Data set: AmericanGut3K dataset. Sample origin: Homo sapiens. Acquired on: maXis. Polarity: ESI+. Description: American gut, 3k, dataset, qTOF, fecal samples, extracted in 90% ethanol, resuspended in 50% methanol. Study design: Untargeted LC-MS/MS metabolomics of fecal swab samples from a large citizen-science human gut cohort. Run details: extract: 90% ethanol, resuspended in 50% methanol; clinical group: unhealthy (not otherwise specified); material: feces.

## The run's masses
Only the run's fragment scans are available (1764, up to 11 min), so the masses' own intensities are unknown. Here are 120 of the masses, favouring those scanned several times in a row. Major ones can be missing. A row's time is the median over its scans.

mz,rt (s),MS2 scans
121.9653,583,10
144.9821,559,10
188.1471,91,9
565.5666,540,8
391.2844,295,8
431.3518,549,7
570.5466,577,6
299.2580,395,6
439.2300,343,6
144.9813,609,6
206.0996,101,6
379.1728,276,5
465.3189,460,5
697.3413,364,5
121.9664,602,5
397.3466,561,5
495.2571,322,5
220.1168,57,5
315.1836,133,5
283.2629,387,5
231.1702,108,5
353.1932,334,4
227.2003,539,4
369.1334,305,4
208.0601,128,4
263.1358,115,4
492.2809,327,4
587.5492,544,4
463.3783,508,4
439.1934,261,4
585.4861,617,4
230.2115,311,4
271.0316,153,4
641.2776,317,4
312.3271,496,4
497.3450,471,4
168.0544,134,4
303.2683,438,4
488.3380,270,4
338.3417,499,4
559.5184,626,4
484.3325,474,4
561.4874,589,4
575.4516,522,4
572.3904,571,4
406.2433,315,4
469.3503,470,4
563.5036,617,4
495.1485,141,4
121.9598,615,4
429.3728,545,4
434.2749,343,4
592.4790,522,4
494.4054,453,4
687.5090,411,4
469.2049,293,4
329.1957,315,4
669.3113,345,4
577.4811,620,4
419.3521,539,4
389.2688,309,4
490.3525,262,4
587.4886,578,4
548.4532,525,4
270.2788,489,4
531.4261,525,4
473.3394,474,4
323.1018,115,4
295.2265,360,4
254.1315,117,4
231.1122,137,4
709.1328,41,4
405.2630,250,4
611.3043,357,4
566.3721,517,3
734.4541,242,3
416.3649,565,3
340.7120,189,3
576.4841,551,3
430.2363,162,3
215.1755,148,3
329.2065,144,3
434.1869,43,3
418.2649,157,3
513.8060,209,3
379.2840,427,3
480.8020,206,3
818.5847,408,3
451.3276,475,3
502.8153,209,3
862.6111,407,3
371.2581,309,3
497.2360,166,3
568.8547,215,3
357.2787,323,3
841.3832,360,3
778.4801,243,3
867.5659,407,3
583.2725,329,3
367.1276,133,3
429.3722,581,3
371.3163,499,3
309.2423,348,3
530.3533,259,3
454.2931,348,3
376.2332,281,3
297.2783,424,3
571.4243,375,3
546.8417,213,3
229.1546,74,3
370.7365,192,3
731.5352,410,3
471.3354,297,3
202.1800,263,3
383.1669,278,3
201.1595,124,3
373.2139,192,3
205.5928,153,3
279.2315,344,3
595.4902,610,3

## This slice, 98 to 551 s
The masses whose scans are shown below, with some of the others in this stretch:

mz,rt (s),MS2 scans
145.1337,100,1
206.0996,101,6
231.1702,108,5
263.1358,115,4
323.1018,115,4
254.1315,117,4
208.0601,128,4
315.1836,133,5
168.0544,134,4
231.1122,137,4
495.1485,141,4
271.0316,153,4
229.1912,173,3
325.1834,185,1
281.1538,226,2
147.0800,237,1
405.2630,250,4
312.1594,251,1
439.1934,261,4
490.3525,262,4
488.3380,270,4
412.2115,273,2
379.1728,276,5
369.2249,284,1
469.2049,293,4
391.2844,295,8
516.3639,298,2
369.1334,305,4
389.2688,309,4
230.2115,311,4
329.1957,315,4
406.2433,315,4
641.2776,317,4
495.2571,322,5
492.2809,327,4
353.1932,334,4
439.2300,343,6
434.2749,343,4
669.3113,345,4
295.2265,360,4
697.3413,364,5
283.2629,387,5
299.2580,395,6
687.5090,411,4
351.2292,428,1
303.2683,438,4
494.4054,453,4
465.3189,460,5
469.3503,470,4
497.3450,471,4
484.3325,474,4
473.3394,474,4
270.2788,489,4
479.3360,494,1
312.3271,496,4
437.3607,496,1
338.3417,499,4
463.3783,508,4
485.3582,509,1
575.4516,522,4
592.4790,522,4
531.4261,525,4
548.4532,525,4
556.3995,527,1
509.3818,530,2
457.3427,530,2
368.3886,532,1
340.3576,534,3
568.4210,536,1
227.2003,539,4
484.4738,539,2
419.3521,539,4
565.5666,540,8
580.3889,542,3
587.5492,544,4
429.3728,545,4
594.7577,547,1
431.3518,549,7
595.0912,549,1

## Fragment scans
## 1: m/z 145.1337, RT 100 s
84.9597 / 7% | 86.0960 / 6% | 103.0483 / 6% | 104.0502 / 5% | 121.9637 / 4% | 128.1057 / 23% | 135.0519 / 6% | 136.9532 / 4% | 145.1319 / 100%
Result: Likely formula C7H16N2O ([M+H]+, ion C7H17N2O+).

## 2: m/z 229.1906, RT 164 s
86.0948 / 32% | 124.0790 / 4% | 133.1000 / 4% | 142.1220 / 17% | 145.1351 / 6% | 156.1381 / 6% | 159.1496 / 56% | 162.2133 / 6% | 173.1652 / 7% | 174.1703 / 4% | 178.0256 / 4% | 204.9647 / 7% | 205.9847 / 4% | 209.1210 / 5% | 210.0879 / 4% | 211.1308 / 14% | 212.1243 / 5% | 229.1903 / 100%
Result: Likely formula C12H24N2O2 ([M+H]+, ion C12H25N2O2+).
Annotated peaks: m/z 133.1000 C10H13+; m/z 142.1220 C8H16NO+ (C4H9NO lost); m/z 156.1381 C9H18NO+ (C3H7NO lost); m/z 159.1496 C8H19N2O+ (C4H6O lost); m/z 173.1652 C9H21N2O+ (C3H4O lost); m/z 229.1903 precursor
Structure candidates for C12H24N2O2 [M+H]+, most likely first: N-[5-(propanoylamino)pentyl]butanamide, CCCC(=O)NCCCCCNC(=O)CC, p=0.20; C4:0 N,N-diacyl putrescine, CCCC(=O)NCCCCNC(=O)CCC, p=0.06; N-(6-acetamidohexyl)butanamide, CCCC(=O)NCCCCCCNC(C)=O, p=0.05; 2-methyl-N-[5-(propanoylamino)pentyl]propanamide, CCC(=O)NCCCCCNC(=O)C(C)C, p=0.04; not listed, p=0.65

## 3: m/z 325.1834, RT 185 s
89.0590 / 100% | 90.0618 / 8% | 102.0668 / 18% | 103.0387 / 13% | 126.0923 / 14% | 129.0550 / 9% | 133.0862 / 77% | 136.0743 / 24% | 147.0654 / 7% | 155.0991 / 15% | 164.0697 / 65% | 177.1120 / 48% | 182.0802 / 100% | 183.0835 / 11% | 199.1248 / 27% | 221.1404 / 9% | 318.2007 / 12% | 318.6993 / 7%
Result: Small ions: 133.0862 C6H13O3+, 129.0550 C6H9O3+, 103.0387 C4H7O3+, 89.0590 C4H9O2+. Formula: undetermined. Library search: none.

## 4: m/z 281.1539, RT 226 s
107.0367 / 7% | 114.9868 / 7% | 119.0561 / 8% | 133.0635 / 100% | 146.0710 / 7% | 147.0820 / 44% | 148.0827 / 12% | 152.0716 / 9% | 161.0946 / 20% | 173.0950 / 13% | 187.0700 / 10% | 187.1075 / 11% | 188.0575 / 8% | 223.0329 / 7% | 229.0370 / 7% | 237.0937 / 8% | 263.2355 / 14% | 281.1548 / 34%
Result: Tentative composition C19H21O2+. This ion alone may not settle the call.
Annotated peaks: m/z 133.0635 C9H9O+ (C10H12O lost); m/z 173.0950 C12H13O+ (C7H8O lost); m/z 281.1548 precursor

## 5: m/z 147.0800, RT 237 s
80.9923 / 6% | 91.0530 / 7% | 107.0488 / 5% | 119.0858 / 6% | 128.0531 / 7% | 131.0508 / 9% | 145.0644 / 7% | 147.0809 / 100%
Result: Likely formula C10H10O ([M+H]+, ion C10H11O+).

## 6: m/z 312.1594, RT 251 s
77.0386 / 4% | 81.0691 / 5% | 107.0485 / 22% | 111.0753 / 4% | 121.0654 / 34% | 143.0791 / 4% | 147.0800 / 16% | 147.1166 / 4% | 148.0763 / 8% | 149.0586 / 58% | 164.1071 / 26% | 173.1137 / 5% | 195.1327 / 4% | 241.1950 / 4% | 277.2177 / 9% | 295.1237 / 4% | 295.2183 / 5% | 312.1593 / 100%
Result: Likely formula C19H21NO3 ([M+H]+, ion C19H22NO3+).
Annotated peaks: m/z 77.0386 C6H5+; m/z 81.0691 C6H9+; m/z 107.0485 C7H7O+; m/z 121.0654 C8H9O+ (C11H13NO2 lost); m/z 147.0800 C10H11O+ (C9H11NO2 lost); m/z 147.1166 C11H15+ (C8H7NO3 lost); m/z 148.0763 C9H10NO+ (C10H12O2 lost); m/z 149.0586 C9H9O2+ (C10H13NO lost); m/z 164.1071 C10H14NO+ (C9H8O2 lost); m/z 312.1593 precursor

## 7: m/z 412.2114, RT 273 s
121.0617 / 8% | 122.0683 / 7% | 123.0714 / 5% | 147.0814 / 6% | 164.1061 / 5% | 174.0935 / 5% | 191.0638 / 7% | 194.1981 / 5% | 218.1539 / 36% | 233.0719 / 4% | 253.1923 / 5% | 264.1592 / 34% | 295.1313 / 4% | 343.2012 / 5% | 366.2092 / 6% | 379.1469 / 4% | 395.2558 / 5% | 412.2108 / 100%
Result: Likely formula C24H29NO5 ([M+H]+, ion C24H30NO5+).

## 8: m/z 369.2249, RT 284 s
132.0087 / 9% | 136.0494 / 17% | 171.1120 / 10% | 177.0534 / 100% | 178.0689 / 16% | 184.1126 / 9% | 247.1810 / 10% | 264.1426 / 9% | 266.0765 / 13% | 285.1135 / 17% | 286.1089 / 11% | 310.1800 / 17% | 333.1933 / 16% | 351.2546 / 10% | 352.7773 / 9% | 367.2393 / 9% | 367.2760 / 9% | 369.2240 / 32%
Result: Formula: undetermined. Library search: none.

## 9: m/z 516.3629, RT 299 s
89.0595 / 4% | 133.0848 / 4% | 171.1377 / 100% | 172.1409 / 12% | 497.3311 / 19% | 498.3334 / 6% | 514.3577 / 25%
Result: Small ions: 171.1377 C10H19O2+. Candidate ion formulas, none certain: C26H50N3O7+, score 0.11. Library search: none.

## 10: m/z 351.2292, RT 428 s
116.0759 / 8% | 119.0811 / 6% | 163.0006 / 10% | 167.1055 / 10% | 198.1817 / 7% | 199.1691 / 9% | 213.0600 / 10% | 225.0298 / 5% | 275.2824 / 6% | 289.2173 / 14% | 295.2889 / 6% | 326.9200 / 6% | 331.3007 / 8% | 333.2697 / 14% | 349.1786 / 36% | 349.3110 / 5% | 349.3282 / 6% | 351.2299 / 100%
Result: Ion formula C22H32NaO2+; adduct and structure open. This ion alone may not settle the call.

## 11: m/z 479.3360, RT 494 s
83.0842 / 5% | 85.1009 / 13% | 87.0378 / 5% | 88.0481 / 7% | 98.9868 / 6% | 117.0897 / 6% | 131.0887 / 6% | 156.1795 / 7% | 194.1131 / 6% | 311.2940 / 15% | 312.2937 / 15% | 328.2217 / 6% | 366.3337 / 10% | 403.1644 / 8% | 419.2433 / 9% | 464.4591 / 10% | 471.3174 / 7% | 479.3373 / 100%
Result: Small ions: 85.1009 C6H13+. Formula: undetermined. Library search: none.

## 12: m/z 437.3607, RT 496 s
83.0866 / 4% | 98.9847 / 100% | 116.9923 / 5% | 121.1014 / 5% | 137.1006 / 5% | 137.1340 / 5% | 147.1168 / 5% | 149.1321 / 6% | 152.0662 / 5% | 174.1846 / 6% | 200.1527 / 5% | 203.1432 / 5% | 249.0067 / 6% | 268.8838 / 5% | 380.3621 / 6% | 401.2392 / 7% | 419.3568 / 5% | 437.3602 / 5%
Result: Small ions: 174.1846 C10H24NO+, 149.1321 C11H17+, 121.1014 C9H13+. Formula: undetermined. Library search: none.

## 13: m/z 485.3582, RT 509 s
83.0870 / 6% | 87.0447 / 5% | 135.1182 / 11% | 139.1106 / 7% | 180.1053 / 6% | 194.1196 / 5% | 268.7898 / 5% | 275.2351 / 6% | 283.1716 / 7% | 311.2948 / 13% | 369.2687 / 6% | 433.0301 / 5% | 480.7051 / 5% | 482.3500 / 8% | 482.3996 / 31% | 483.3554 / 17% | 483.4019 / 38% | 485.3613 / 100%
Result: Tentative composition C29H50NaO4+. This ion alone may not settle the call.

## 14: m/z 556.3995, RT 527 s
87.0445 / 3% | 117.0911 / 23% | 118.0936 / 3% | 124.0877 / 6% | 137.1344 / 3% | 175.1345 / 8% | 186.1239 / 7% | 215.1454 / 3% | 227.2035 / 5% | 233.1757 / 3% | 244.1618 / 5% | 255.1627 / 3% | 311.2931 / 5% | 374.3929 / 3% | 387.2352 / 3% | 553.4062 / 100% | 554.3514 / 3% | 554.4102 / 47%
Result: Tentative composition C34H54NO5+. This scan alone may not settle the call. Much of the strong signal is not assigned to this ion.

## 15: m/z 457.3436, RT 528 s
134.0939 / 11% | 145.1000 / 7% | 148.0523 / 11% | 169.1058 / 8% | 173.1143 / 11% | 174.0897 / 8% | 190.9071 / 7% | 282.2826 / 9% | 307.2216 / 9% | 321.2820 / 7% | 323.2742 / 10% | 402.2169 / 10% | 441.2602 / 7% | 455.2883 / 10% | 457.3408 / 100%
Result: Tentative composition C28H45N2O3+. This scan alone may not settle the call.

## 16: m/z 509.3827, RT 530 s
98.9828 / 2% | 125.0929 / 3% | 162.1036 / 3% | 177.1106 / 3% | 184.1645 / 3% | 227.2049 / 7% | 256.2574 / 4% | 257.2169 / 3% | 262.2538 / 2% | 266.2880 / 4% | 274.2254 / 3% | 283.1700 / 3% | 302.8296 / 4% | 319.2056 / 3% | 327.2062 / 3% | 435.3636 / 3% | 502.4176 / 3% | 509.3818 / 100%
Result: Tentative composition C30H53O6+. This scan alone may not settle the call.

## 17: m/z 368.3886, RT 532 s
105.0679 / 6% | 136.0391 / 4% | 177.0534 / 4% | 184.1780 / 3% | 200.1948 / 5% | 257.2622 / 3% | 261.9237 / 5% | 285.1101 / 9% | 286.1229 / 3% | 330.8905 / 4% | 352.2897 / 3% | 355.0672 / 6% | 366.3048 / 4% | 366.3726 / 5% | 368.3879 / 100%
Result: Tentative composition C24H50NO+. This scan alone may not settle the call.

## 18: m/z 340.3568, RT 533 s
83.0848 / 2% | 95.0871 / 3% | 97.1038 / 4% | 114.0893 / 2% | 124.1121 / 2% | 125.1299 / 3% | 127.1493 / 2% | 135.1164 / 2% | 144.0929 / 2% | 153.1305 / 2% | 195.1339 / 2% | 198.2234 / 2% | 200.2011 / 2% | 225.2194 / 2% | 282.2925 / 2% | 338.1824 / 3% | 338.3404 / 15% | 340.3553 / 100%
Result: Tentative composition C22H46NO+.

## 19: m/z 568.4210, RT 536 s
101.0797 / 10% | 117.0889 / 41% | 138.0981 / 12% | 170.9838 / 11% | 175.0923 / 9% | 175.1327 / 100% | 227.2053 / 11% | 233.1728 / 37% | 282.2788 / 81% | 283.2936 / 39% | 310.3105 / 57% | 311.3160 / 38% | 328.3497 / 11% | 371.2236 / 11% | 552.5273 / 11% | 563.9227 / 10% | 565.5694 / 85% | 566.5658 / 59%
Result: Tentative composition C32H58NO7+.

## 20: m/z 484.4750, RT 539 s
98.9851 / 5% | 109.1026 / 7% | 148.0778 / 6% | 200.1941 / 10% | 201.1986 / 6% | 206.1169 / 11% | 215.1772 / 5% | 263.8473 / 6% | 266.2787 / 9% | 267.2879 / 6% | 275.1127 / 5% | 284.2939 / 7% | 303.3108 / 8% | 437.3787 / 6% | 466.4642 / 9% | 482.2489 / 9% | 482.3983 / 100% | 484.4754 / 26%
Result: Tentative composition C30H62NO3+. This scan alone may not settle the call. Much of the strong signal is not assigned to this ion.

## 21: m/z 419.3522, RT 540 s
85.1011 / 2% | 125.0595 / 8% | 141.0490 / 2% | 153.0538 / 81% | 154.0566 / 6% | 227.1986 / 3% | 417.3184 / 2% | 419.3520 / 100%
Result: Likely formula C27H46O3 ([M+H]+, ion C27H47O3+). This scan alone may not settle the call.
Annotated peaks: m/z 125.0595 C7H9O2+; m/z 153.0538 C8H9O3+; m/z 419.3520 precursor

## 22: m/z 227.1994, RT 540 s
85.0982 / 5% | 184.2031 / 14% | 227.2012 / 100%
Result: Tentative composition C14H27O2+. This scan alone may not settle the call.

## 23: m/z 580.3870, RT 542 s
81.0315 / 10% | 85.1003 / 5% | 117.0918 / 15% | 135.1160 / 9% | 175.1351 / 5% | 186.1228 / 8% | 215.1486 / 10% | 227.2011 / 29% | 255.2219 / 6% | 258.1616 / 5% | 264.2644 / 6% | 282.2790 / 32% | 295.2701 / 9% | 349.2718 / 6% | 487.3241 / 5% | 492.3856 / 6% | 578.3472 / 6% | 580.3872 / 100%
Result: Small ions: 135.1160 C10H15+, 85.1003 C6H13+. Formula: undetermined. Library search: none.

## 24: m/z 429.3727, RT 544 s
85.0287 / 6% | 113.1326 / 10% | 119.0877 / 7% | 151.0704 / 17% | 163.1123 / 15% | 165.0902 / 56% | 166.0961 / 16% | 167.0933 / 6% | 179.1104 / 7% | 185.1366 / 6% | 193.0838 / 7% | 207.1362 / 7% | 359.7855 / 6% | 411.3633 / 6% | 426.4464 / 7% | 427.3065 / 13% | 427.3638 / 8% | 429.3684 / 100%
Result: Small ions: 113.1326 C8H17+, 85.0287 C4H5O2+. Formula: undetermined. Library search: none.

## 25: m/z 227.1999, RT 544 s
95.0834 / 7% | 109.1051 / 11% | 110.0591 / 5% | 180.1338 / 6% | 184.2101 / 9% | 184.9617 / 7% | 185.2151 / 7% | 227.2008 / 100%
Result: Tentative composition C14H27O2+. This scan alone may not settle the call.

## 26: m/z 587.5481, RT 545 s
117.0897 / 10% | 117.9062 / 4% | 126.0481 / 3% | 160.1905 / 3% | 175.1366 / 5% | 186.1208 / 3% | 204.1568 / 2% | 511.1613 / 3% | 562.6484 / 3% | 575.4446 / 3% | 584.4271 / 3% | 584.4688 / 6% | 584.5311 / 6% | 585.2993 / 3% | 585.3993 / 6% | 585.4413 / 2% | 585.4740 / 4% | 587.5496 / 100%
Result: Ion formula C36H72N2NaO2+; adduct and structure open. This ion alone may not settle the call.

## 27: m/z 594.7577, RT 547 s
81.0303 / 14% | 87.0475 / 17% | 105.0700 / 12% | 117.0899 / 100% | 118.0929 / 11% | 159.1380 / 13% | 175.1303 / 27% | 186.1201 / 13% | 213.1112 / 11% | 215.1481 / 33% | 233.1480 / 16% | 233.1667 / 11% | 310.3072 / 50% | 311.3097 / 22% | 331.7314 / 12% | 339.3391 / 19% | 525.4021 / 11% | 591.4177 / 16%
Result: Small ions: 159.1380 C9H19O2+, 105.0700 C8H9+. Formula: undetermined. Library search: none.

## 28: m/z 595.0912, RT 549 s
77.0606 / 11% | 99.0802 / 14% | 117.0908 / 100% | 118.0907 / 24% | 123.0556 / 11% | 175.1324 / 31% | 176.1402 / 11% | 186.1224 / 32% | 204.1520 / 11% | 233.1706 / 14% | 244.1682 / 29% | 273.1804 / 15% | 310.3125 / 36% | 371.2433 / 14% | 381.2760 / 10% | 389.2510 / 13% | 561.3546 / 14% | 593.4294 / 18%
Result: Small ions: 123.0556 C6H7N2O+, 117.0908 C6H13O2+, 99.0802 C6H11O+. Formula: undetermined. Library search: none.

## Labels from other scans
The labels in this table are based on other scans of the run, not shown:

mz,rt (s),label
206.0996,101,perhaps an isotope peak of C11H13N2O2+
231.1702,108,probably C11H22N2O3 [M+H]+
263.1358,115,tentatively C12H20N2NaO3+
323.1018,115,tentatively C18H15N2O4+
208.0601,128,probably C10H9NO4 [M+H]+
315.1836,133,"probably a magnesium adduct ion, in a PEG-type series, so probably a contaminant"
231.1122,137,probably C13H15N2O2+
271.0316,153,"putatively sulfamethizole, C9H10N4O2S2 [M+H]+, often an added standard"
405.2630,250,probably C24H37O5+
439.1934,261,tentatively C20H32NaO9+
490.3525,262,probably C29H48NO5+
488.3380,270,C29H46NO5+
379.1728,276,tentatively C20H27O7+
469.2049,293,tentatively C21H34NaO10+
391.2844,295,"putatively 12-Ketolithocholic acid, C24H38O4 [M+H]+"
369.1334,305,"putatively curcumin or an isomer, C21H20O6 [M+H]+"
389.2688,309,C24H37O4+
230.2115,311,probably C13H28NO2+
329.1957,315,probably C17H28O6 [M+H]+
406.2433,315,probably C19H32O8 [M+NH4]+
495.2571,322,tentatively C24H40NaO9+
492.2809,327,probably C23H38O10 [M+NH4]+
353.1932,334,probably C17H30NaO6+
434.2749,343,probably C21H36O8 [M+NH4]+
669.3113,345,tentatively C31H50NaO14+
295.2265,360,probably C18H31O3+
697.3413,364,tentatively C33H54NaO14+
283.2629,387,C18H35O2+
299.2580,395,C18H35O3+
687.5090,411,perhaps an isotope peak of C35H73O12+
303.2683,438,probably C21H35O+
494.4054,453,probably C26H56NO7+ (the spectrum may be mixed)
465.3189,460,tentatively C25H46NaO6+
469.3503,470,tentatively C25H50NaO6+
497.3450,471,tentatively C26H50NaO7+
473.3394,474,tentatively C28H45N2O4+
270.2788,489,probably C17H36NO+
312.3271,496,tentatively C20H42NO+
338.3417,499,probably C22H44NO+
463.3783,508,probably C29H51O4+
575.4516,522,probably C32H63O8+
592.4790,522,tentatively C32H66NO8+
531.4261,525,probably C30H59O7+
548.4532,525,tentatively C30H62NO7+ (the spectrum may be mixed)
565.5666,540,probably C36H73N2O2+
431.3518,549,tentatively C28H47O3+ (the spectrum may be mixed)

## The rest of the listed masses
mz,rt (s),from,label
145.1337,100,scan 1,probably C7H16N2O [M+H]+
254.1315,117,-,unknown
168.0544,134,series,"probably an ethoxylated polymer, one of a series with steps of C2H4O"
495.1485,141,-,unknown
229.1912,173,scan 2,probably C12H24N2O2 [M+H]+
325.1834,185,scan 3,unknown
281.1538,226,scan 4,tentatively C19H21O2+
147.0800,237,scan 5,probably C10H10O [M+H]+
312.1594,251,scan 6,probably C19H21NO3 [M+H]+
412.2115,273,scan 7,probably C24H29NO5 [M+H]+
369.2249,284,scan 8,unknown
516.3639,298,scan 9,unknown
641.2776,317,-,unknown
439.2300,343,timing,probably [M+Na]+ of the molecule that gives 434.2749 (C21H36O8)
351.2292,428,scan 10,probably C22H32NaO2+
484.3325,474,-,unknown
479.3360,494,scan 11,unknown
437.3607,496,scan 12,unknown
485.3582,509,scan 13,tentatively C29H50NaO4+
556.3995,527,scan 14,tentatively C34H54NO5+ (the spectrum may be mixed)
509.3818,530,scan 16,tentatively C30H53O6+
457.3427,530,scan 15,tentatively C28H45N2O3+
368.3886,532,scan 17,tentatively C24H50NO+
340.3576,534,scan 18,tentatively C22H46NO+
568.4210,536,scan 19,tentatively C32H58NO7+
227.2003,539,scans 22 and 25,tentatively C14H27O2+
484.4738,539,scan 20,tentatively C30H62NO3+ (the spectrum may be mixed)
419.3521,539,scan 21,probably C27H46O3 [M+H]+
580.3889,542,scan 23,unknown
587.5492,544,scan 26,probably C36H72N2NaO2+
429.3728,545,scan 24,unknown
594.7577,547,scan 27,unknown
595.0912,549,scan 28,unknown

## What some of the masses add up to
- At 343 s, 2 masses probably come from one molecule, C21H36O8: 434.2749 [M+NH4]+ and 439.2300 [M+Na]+.